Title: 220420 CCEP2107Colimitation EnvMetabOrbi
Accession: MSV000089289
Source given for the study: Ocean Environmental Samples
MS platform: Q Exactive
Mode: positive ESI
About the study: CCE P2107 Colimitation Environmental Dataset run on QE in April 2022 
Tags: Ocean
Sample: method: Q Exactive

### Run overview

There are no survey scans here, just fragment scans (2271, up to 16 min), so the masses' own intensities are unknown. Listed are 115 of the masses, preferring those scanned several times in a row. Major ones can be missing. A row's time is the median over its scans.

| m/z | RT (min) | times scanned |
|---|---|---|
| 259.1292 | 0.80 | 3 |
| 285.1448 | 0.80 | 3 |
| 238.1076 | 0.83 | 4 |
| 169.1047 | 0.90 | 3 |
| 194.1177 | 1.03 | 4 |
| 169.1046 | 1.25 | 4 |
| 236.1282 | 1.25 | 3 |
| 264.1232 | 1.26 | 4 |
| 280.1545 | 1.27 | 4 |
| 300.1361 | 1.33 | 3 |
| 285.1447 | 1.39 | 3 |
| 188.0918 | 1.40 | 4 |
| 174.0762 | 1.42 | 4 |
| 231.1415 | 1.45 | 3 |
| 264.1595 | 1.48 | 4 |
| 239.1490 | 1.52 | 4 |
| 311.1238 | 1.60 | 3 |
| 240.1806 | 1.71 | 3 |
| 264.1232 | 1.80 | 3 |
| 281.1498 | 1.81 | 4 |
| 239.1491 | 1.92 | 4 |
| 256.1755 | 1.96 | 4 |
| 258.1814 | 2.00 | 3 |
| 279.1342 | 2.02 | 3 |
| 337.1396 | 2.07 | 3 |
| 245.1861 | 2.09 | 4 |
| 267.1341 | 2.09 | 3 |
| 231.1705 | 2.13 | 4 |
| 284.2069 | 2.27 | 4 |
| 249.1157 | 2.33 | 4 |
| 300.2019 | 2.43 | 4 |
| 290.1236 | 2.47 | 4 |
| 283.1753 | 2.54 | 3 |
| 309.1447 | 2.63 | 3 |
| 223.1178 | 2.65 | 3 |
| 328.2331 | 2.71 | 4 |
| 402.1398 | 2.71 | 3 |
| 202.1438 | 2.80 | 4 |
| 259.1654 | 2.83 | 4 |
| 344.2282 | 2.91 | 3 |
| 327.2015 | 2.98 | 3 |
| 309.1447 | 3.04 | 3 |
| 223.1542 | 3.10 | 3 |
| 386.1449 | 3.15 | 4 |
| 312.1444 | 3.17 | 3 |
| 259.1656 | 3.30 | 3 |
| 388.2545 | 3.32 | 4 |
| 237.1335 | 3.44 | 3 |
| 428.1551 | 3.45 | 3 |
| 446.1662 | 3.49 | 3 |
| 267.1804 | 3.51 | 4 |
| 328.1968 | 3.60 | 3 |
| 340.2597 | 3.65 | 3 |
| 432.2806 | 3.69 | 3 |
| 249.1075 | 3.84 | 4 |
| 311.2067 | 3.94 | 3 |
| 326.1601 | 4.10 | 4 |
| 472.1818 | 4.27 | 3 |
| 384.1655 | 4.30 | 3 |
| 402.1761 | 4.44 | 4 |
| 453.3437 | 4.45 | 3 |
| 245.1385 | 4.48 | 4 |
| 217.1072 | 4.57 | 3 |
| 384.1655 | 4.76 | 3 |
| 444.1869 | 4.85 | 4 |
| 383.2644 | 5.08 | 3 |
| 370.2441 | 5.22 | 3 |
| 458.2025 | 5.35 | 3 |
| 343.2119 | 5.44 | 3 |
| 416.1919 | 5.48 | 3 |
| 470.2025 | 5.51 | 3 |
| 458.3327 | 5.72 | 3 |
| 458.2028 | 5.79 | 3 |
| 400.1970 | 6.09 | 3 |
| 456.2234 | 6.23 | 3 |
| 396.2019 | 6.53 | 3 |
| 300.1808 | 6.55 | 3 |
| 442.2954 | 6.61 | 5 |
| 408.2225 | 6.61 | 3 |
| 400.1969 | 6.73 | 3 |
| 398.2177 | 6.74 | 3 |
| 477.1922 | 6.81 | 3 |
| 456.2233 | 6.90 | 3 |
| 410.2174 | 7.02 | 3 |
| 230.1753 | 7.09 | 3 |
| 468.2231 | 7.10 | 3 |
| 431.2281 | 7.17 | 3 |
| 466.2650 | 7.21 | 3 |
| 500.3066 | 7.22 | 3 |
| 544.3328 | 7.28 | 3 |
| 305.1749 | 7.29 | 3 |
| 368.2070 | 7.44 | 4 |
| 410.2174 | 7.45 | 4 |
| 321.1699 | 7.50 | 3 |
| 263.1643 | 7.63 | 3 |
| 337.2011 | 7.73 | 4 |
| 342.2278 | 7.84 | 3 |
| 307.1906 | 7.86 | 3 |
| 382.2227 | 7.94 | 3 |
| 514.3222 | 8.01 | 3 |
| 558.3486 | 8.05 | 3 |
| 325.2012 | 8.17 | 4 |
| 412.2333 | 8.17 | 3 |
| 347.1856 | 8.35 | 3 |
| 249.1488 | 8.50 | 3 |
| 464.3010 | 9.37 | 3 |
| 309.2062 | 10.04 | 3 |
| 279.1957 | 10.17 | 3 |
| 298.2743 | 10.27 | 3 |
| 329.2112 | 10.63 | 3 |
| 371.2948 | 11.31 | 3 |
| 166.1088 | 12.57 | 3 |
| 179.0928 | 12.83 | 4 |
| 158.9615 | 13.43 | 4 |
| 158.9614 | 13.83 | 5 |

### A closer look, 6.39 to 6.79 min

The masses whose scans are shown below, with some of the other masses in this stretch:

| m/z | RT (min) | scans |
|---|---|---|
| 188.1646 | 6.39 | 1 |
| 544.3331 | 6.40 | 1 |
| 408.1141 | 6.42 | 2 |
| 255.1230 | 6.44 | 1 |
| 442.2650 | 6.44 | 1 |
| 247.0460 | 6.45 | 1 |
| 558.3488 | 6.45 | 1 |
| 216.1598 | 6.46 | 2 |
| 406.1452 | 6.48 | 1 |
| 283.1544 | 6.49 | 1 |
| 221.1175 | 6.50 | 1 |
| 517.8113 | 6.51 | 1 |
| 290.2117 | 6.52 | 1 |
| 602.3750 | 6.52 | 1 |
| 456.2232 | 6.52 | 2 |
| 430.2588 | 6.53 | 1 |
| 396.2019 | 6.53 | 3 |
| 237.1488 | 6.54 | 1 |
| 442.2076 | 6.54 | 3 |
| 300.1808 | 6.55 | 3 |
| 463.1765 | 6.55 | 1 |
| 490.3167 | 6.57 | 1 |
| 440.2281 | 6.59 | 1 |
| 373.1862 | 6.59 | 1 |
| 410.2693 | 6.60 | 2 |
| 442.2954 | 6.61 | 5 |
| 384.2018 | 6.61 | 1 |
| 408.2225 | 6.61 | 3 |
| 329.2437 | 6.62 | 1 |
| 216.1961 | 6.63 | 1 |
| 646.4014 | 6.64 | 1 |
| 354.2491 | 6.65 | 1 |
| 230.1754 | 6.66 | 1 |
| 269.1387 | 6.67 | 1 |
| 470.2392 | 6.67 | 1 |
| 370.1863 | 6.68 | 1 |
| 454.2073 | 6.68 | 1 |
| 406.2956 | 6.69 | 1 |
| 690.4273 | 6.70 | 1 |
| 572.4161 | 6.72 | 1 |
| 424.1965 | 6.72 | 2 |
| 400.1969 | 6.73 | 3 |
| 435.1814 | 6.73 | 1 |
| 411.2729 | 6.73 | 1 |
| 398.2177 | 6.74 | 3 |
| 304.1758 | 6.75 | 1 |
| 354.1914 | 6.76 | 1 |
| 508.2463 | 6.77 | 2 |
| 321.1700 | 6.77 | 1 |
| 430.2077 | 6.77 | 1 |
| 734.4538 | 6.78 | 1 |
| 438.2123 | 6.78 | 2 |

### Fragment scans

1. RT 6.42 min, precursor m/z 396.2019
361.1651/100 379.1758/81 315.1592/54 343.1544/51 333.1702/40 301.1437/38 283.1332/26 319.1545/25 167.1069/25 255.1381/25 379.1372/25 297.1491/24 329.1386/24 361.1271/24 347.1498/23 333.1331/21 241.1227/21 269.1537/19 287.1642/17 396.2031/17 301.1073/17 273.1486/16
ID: Ion C20H30NO7+, likely [M+NH4]+ of C20H26O7; structure open.
Peaks:
  167.1069 C10H15O2+
  255.1381 C17H19O2+
  269.1537 C18H21O2+
  273.1486 C17H21O3+
  283.1332 C18H19O3+
  287.1642 C18H23O3+
  297.1491 C19H21O3+
  301.1073 C17H17O5+
  301.1437 C18H21O4+
  315.1592 C19H23O4+
  319.1545 C18H23O5+ (loss of C2H7NO2)
  329.1386 C19H21O5+
  333.1331 C18H21O6+
  333.1702 C19H25O5+ (loss of CH5NO2)
  343.1544 C20H23O5+ (loss of 2 H2O + NH3)
  347.1498 C19H23O6+
  361.1651 C20H25O6+ (loss of H2O + NH3)
  379.1758 C20H27O7+ (loss of NH3)
  396.2031 C20H30NO7+ precursor

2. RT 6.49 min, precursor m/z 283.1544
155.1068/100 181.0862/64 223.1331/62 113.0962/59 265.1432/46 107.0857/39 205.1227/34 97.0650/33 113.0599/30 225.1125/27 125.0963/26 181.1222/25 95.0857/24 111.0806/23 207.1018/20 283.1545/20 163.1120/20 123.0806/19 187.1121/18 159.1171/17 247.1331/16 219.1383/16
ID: Composition C15H23O5+; not identified further.
Peaks:
  95.0857 C7H11+
  97.0650 C6H9O+
  107.0857 C8H11+
  111.0806 C7H11O+
  113.0599 C6H9O2+
  113.0962 C7H13O+
  123.0806 C8H11O+
  125.0963 C8H13O+
  155.1068 C9H15O2+
  159.1171 C12H15+
  163.1120 C11H15O+
  181.0862 C10H13O3+
  181.1222 C11H17O2+
  187.1121 C13H15O+
  205.1227 C13H17O2+ (loss of C2H6O3)
  207.1018 C12H15O3+ (loss of C3H8O2)
  219.1383 C14H19O2+ (loss of CH2O2 + H2O)
  223.1331 C13H19O3+ (loss of C2H4O2)
  225.1125 C12H17O4+ (loss of C3H6O)
  247.1331 C15H19O3+ (loss of 2 H2O)
  265.1432 C15H21O4+ (loss of H2O)
  283.1545 C15H23O5+ precursor

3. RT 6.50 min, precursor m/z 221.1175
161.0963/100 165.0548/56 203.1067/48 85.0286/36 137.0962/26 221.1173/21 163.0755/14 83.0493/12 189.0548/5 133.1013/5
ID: Composition C13H17O3+; not identified further.
Peaks:
  83.0493 C5H7O+
  85.0286 C4H5O2+
  133.1013 C10H13+ (loss of C3H4O3)
  137.0962 C9H13O+ (loss of C4H4O2)
  161.0963 C11H13O+ (loss of C2H4O2)
  163.0755 C10H11O2+ (loss of C3H6O)
  165.0548 C9H9O3+ (loss of C4H8)
  203.1067 C13H15O2+ (loss of H2O)
  221.1173 C13H17O3+ precursor

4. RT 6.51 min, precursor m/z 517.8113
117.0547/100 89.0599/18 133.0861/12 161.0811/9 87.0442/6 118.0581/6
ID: Small ions: 161.0811 C7H13O4+, 133.0861 C6H13O3+, 117.0547 C5H9O3+, 89.0599 C4H9O2+, 87.0442 C4H7O2+. Commonly read as 89.0599 (polyethylene glycol unit), though other structures fit. Formula: undetermined. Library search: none.

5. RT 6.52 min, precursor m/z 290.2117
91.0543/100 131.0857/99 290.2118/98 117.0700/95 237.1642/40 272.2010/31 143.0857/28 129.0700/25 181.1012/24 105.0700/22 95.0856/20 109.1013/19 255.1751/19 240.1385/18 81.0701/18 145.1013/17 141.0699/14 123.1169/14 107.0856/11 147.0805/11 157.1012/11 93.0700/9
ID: Composition C18H28NO2+; not identified further.
Peaks:
  81.0701 C6H9+
  91.0543 C7H7+
  93.0700 C7H9+
  95.0856 C7H11+
  105.0700 C8H9+
  107.0856 C8H11+
  109.1013 C8H13+
  117.0700 C9H9+
  123.1169 C9H15+
  129.0700 C10H9+
  131.0857 C10H11+
  141.0699 C11H9+
  143.0857 C11H11+
  145.1013 C11H13+
  147.0805 C10H11O+
  157.1012 C12H13+
  237.1642 C18H21+ (loss of 2 H2O + NH3)
  255.1751 C18H23O+ (loss of H2O + NH3)
  272.2010 C18H26NO+ (loss of H2O)
  290.2118 C18H28NO2+ precursor

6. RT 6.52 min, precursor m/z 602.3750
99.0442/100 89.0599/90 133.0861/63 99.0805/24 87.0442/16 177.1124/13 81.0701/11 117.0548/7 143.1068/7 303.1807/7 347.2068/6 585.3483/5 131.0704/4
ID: Ion C27H56NO13+, likely [M+NH4]+ of C27H52O13; structure open.
Peaks:
  81.0701 C6H9+
  87.0442 C4H7O2+
  89.0599 C4H9O2+
  99.0442 C5H7O2+
  99.0805 C6H11O+
  117.0548 C5H9O3+
  131.0704 C6H11O3+
  133.0861 C6H13O3+
  143.1068 C8H15O2+
  177.1124 C8H17O4+
  303.1807 C15H27O6+
  585.3483 C27H53O13+ (loss of NH3)

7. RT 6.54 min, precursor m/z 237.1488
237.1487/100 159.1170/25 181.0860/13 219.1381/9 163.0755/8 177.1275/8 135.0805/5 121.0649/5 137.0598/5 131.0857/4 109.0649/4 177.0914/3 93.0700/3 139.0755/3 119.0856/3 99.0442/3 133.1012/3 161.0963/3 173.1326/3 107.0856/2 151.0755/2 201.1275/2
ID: Ion C14H21O3+, likely [M+H]+ of C14H20O3; structure open.
Peaks:
  93.0700 C7H9+
  99.0442 C5H7O2+
  107.0856 C8H11+
  109.0649 C7H9O+
  119.0856 C9H11+
  121.0649 C8H9O+
  131.0857 C10H11+
  133.1012 C10H13+
  135.0805 C9H11O+
  137.0598 C8H9O2+
  139.0755 C8H11O2+ (loss of C6H10O)
  151.0755 C9H11O2+ (loss of C5H10O)
  159.1170 C12H15+ (loss of C2H6O3)
  161.0963 C11H13O+ (loss of C3H8O2)
  163.0755 C10H11O2+ (loss of C4H10O)
  173.1326 C13H17+ (loss of CH2O2 + H2O)
  177.0914 C11H13O2+ (loss of C3H8O)
  177.1275 C12H17O+ (loss of C2H4O2)
  181.0860 C10H13O3+ (loss of C4H8)
  201.1275 C14H17O+ (loss of 2 H2O)
  219.1381 C14H19O2+ (loss of H2O)
  237.1487 C14H21O3+ precursor

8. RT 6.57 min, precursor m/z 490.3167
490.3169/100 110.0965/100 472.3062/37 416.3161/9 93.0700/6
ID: Composition C28H44NO6+; not identified further.
Peaks:
  93.0700 C7H9+
  110.0965 C7H12N+
  416.3161 C26H42NO3+ (loss of C2H2O3)
  472.3062 C28H42NO5+ (loss of H2O)
  490.3169 C28H44NO6+ precursor

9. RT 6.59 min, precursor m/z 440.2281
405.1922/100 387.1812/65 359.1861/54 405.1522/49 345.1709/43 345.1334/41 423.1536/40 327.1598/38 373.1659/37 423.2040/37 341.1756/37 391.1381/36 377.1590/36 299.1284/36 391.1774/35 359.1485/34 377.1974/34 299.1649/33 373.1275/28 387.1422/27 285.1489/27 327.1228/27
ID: Ion C22H34NO8+, likely [M+NH4]+ of C22H30O8; structure open.
Peaks:
  299.1649 C19H23O3+
  327.1228 C19H19O5+
  327.1598 C20H23O4+
  341.1756 C21H25O4+
  345.1334 C19H21O6+
  345.1709 C20H25O5+
  359.1485 C20H23O6+
  359.1861 C21H27O5+
  373.1659 C21H25O6+
  377.1590 C20H25O7+
  387.1812 C22H27O6+ (loss of 2 H2O + NH3)
  405.1922 C22H29O7+ (loss of H2O + NH3)

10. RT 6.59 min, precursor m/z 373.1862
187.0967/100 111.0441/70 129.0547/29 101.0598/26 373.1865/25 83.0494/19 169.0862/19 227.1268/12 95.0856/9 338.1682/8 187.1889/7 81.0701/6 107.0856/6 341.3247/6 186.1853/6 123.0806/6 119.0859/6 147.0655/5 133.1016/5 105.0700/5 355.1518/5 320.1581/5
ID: Composition C18H29O8+; not identified further.
Peaks:
  81.0701 C6H9+
  83.0494 C5H7O+
  95.0856 C7H11+
  101.0598 C5H9O2+
  105.0700 C8H9+
  107.0856 C8H11+
  111.0441 C6H7O2+
  119.0859 C9H11+
  123.0806 C8H11O+
  129.0547 C6H9O3+
  133.1016 C10H13+
  147.0655 C6H11O4+
  169.0862 C9H13O3+
  187.0967 C9H15O4+
  373.1865 C18H29O8+ precursor

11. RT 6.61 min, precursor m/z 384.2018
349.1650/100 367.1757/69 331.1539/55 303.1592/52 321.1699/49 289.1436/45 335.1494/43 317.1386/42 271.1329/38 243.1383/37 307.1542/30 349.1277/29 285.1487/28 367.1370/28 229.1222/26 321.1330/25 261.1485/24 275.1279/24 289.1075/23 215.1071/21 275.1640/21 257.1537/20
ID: Ion C19H30NO7+, likely [M+NH4]+ of C19H26O7; structure open.
Peaks:
  243.1383 C16H19O2+
  257.1537 C17H21O2+
  261.1485 C16H21O3+
  271.1329 C17H19O3+
  275.1279 C16H19O4+
  275.1640 C17H23O3+
  285.1487 C18H21O3+
  289.1075 C16H17O5+
  289.1436 C17H21O4+
  303.1592 C18H23O4+
  307.1542 C17H23O5+ (loss of C2H7NO2)
  317.1386 C18H21O5+
  321.1330 C17H21O6+
  321.1699 C18H25O5+ (loss of CH5NO2)
  331.1539 C19H23O5+ (loss of 2 H2O + NH3)
  335.1494 C18H23O6+
  349.1650 C19H25O6+ (loss of H2O + NH3)
  367.1757 C19H27O7+ (loss of NH3)

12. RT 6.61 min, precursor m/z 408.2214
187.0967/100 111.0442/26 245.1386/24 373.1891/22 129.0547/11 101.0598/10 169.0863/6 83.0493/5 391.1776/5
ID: Small ions: 169.0863 C9H13O3+, 129.0547 C6H9O3+, 111.0442 C6H7O2+, 101.0598 C5H9O2+, 83.0493 C5H7O+. Formula: undetermined. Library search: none.

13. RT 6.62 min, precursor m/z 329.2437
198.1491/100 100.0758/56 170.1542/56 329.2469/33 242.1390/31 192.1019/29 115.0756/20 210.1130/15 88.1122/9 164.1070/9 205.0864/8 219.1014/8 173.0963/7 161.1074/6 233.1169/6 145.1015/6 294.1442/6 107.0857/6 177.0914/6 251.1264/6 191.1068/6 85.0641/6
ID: Ion C17H33N2O4+, likely [M+H]+ of C17H32N2O4; structure open.
Peaks:
  85.0641 C5H9O+
  88.1122 C5H14N+
  100.0758 C5H10NO+
  107.0857 C8H11+
  115.0756 C6H11O2+
  145.1015 C11H13+
  161.1074 C10H13N2+
  164.1070 C10H14NO+
  170.1542 C10H20NO+
  173.0963 C12H13O+
  177.0914 C11H13O2+
  198.1491 C11H20NO2+
  242.1390 C12H20NO4+ (loss of C5H13N)
  329.2469 C17H33N2O4+ precursor

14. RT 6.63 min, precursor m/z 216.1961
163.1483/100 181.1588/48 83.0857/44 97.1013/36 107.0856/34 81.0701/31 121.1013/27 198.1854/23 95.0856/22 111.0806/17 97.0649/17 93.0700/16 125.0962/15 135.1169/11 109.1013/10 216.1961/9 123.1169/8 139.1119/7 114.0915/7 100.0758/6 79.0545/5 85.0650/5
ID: Composition C12H26NO2+; not identified further.
Peaks:
  79.0545 C6H7+
  81.0701 C6H9+
  83.0857 C6H11+
  85.0650 C5H9O+
  93.0700 C7H9+
  95.0856 C7H11+
  97.0649 C6H9O+
  97.1013 C7H13+
  100.0758 C5H10NO+
  107.0856 C8H11+
  109.1013 C8H13+
  111.0806 C7H11O+
  114.0915 C6H12NO+
  121.1013 C9H13+
  123.1169 C9H15+
  135.1169 C10H15+
  139.1119 C9H15O+
  163.1483 C12H19+ (loss of 2 H2O + NH3)
  181.1588 C12H21O+ (loss of H2O + NH3)
  198.1854 C12H24NO+ (loss of H2O)
  216.1961 C12H26NO2+ precursor

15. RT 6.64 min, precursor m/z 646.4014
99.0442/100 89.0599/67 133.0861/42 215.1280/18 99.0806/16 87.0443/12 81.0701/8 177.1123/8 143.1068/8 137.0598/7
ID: Ion C29H60NO14+, likely [M+NH4]+ of C29H56O14; structure open.
Peaks:
  81.0701 C6H9+
  87.0443 C4H7O2+
  89.0599 C4H9O2+
  99.0442 C5H7O2+
  99.0806 C6H11O+
  133.0861 C6H13O3+
  137.0598 C8H9O2+
  143.1068 C8H15O2+
  177.1123 C8H17O4+
  215.1280 C11H19O4+
Candidates for C29H56O14 [M+NH4]+, with the chance of each:
  C#CCOCCOCCOCCOCCOCCOCCOCCOCCOCCOCCOCCOCCOCCO (0.21)
  not listed (0.79)

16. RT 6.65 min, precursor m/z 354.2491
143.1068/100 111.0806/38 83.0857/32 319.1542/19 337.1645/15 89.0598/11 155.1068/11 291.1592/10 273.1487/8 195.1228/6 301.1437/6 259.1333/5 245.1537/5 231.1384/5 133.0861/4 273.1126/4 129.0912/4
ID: Ion C16H36NO7+, likely [M+NH4]+ of C16H32O7; structure open.
Peaks:
  83.0857 C6H11+
  89.0598 C4H9O2+
  111.0806 C7H11O+
  129.0912 C7H13O2+
  133.0861 C6H13O3+
  143.1068 C8H15O2+
  155.1068 C9H15O2+
  195.1228 C8H19O5+

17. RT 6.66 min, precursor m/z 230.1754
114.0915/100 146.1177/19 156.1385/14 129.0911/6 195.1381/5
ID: Composition C12H24NO3+; not identified further.
Peaks:
  114.0915 C6H12NO+
  129.0911 C7H13O2+
  146.1177 C7H16NO2+ (loss of C5H8O)
  156.1385 C9H18NO+ (loss of C3H6O2)
  195.1381 C12H19O2+ (loss of H2O + NH3)
Candidates for C12H23NO3 [M+H]+, with the chance of each:
  6-(hexanoylamino)hexanoic acid, CCCCCC(=O)NCCCCCC(=O)O (0.11)
  not listed (0.89)

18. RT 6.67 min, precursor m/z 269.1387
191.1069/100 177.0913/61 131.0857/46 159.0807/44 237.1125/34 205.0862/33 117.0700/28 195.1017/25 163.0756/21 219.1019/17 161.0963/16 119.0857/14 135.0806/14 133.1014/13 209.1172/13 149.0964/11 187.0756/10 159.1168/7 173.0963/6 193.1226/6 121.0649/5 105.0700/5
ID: Ion C14H21O5+, likely [M+H]+ of C14H20O5; structure open.
Peaks:
  105.0700 C8H9+
  117.0700 C9H9+
  119.0857 C9H11+
  121.0649 C8H9O+
  131.0857 C10H11+
  133.1014 C10H13+
  135.0806 C9H11O+
  149.0964 C10H13O+
  159.0807 C11H11O+
  159.1168 C12H15+
  161.0963 C11H13O+
  163.0756 C10H11O2+
  173.0963 C12H13O+
  177.0913 C11H13O2+ (loss of C3H8O3)
  187.0756 C12H11O2+
  191.1069 C12H15O2+ (loss of C2H6O3)
  193.1226 C12H17O2+ (loss of C2H4O3)
  195.1017 C11H15O3+ (loss of C3H6O2)
  205.0862 C12H13O3+
  209.1172 C12H17O3+ (loss of C2H4O2)
  219.1019 C13H15O3+
  237.1125 C13H17O4+ (loss of CH4O)

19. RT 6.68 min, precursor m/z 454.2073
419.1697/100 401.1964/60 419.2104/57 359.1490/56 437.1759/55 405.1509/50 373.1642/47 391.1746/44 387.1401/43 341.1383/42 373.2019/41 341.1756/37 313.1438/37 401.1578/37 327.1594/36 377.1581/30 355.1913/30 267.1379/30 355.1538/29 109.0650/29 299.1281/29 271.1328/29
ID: Composition C22H32NO9+; not identified further.
Peaks:
  109.0650 C7H9O+
  271.1328 C17H19O3+
  313.1438 C19H21O4+
  327.1594 C20H23O4+
  341.1383 C20H21O5+
  341.1756 C21H25O4+
  355.1538 C21H23O5+
  359.1490 C20H23O6+
  373.1642 C21H25O6+
  391.1746 C21H27O7+ (loss of CH5NO2)
  419.1697 C22H27O8+ (loss of H2O + NH3)

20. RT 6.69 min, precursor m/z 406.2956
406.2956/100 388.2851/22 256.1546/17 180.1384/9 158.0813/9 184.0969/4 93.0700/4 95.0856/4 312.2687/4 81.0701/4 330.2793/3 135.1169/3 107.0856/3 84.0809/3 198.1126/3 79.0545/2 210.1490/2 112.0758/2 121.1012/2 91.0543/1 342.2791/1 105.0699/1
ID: Composition C24H40NO4+; not identified further.
Peaks:
  79.0545 C6H7+
  81.0701 C6H9+
  84.0809 C5H10N+
  91.0543 C7H7+
  93.0700 C7H9+
  95.0856 C7H11+
  105.0699 C8H9+
  107.0856 C8H11+
  112.0758 C6H10NO+
  121.1012 C9H13+
  135.1169 C10H15+
  158.0813 C7H12NO3+
  180.1384 C11H18NO+
  184.0969 C9H14NO3+
  198.1126 C10H16NO3+
  210.1490 C12H20NO2+
  256.1546 C13H22NO4+
  312.2687 C22H34N+ (loss of C2H6O4)
  330.2793 C22H36NO+ (loss of C2H4O3)
  342.2791 C23H36NO+ (loss of CH2O2 + H2O)
  388.2851 C24H38NO3+ (loss of H2O)
  406.2956 C24H40NO4+ precursor

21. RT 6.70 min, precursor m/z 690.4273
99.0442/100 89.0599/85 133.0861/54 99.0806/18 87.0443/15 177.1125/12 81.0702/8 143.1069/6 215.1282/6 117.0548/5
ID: Ion C31H64NO15+, likely [M+NH4]+ of C31H60O15; structure open.
Peaks:
  81.0702 C6H9+
  87.0443 C4H7O2+
  89.0599 C4H9O2+
  99.0442 C5H7O2+
  99.0806 C6H11O+
  117.0548 C5H9O3+
  133.0861 C6H13O3+
  143.1069 C8H15O2+
  177.1125 C8H17O4+
  215.1282 C11H19O4+
Candidates for C31H60O15 [M+NH4]+, with the chance of each:
  C#CCOCCOCCOCCOCCOCCOCCOCCOCCOCCOCCOCCOCCOCCOCCO (0.19)
  C=CC(=O)OCCOCCOCCOCCOCCOCCOCCOCCOCCOCCOCCOCCOCCOCC (0.06)
  not listed (0.75)

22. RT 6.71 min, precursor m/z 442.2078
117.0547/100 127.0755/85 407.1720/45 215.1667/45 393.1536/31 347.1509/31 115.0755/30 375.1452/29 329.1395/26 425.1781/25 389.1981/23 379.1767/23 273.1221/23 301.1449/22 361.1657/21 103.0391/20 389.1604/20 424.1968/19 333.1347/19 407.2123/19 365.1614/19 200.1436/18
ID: Composition C21H32NO9+; not identified further.
Peaks:
  103.0391 C4H7O3+
  115.0755 C6H11O2+
  117.0547 C5H9O3+
  127.0755 C7H11O2+
  200.1436 C14H18N+
  215.1667 C15H21N+•
  329.1395 C19H21O5+
  361.1657 C20H25O6+
  375.1452 C20H23O7+
  389.1604 C21H25O7+ (loss of 2 H2O + NH3)
  424.1968 C21H30NO8+ (loss of H2O)

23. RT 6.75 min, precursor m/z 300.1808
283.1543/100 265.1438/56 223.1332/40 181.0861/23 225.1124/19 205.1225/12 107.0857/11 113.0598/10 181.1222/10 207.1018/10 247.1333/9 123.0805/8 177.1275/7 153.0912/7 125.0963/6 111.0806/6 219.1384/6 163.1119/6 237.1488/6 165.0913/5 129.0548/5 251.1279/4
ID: Ion C15H26NO5+, likely [M+NH4]+ of C15H22O5; structure open.
Peaks:
  107.0857 C8H11+
  111.0806 C7H11O+
  113.0598 C6H9O2+
  123.0805 C8H11O+
  125.0963 C8H13O+
  129.0548 C6H9O3+
  153.0912 C9H13O2+
  163.1119 C11H15O+
  165.0913 C10H13O2+
  177.1275 C12H17O+
  181.0861 C10H13O3+
  181.1222 C11H17O2+
  205.1225 C13H17O2+
  207.1018 C12H15O3+
  219.1384 C14H19O2+
  223.1332 C13H19O3+ (loss of C2H7NO2)
  225.1124 C12H17O4+ (loss of C3H9NO)
  237.1488 C14H21O3+ (loss of CH5NO2)
  247.1333 C15H19O3+ (loss of 2 H2O + NH3)
  251.1279 C14H19O4+
  265.1438 C15H21O4+ (loss of H2O + NH3)
  283.1543 C15H23O5+ (loss of NH3)

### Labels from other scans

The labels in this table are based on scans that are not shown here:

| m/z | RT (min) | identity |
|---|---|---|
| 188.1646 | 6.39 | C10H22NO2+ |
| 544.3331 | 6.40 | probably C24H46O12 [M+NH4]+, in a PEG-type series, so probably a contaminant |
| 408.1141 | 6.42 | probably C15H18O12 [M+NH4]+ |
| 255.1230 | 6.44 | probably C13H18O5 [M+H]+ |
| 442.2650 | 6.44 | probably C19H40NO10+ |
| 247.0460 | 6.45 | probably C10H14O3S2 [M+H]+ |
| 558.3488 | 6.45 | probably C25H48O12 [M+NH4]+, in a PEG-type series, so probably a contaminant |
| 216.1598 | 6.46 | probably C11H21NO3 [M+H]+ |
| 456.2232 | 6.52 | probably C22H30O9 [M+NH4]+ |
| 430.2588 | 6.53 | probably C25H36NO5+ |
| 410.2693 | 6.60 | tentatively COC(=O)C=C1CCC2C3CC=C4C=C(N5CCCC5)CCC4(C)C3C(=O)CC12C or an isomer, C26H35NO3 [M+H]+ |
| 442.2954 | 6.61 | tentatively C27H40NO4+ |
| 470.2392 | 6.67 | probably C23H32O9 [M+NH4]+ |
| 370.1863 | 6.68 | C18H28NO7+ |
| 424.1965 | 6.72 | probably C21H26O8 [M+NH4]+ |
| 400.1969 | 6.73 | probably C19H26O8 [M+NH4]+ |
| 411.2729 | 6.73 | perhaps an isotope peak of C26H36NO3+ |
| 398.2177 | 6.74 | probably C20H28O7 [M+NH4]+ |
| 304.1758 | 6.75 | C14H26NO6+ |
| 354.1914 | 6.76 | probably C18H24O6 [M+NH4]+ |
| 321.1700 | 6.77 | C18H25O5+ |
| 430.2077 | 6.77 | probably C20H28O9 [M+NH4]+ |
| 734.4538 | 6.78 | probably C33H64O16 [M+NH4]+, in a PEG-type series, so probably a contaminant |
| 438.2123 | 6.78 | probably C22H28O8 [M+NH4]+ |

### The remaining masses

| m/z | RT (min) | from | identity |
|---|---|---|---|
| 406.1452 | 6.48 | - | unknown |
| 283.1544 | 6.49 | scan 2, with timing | probably [M+H]+ of the molecule that gives 300.1808 (C15H22O5) |
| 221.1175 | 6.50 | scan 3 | C13H17O3+ |
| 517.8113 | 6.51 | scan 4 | unknown |
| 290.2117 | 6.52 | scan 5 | C18H28NO2+ |
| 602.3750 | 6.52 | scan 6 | probably C27H52O13 [M+NH4]+, in a PEG-type series, so probably a contaminant |
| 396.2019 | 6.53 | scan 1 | probably C20H26O7 [M+NH4]+ |
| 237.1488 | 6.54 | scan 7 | probably C14H20O3 [M+H]+ |
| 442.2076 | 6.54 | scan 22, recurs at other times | C21H32NO9+ (perhaps background, or a peak's tail) |
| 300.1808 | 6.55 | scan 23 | probably C15H22O5 [M+NH4]+ |
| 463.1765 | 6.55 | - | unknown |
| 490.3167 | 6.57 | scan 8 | C28H44NO6+ |
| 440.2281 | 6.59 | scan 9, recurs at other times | probably C22H30O8 [M+NH4]+ (perhaps background, or a peak's tail) |
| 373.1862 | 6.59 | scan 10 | C18H29O8+ |
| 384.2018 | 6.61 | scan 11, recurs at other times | probably C19H26O7 [M+NH4]+ (perhaps background, or a peak's tail) |
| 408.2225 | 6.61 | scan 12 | unknown |
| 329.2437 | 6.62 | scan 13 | probably C17H32N2O4 [M+H]+ |
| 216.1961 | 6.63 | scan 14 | C12H26NO2+ |
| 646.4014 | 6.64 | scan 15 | probably C29H56O14 [M+NH4]+, in a PEG-type series, so probably a contaminant |
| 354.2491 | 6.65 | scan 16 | probably C16H32O7 [M+NH4]+, in a PEG-type series, so probably a contaminant |
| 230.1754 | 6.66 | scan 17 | C12H24NO3+ |
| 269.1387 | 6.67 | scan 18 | probably C14H20O5 [M+H]+ |
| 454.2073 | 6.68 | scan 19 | C22H32NO9+ |
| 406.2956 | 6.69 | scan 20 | C24H40NO4+ |
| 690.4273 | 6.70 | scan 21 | probably C31H60O15 [M+NH4]+, in a PEG-type series, so probably a contaminant |
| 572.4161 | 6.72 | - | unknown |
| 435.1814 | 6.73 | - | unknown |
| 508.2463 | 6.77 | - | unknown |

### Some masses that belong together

- At 6.55 min, 2 masses probably come from one molecule, C15H22O5: 300.1808 [M+NH4]+ and 283.1544 [M+H]+.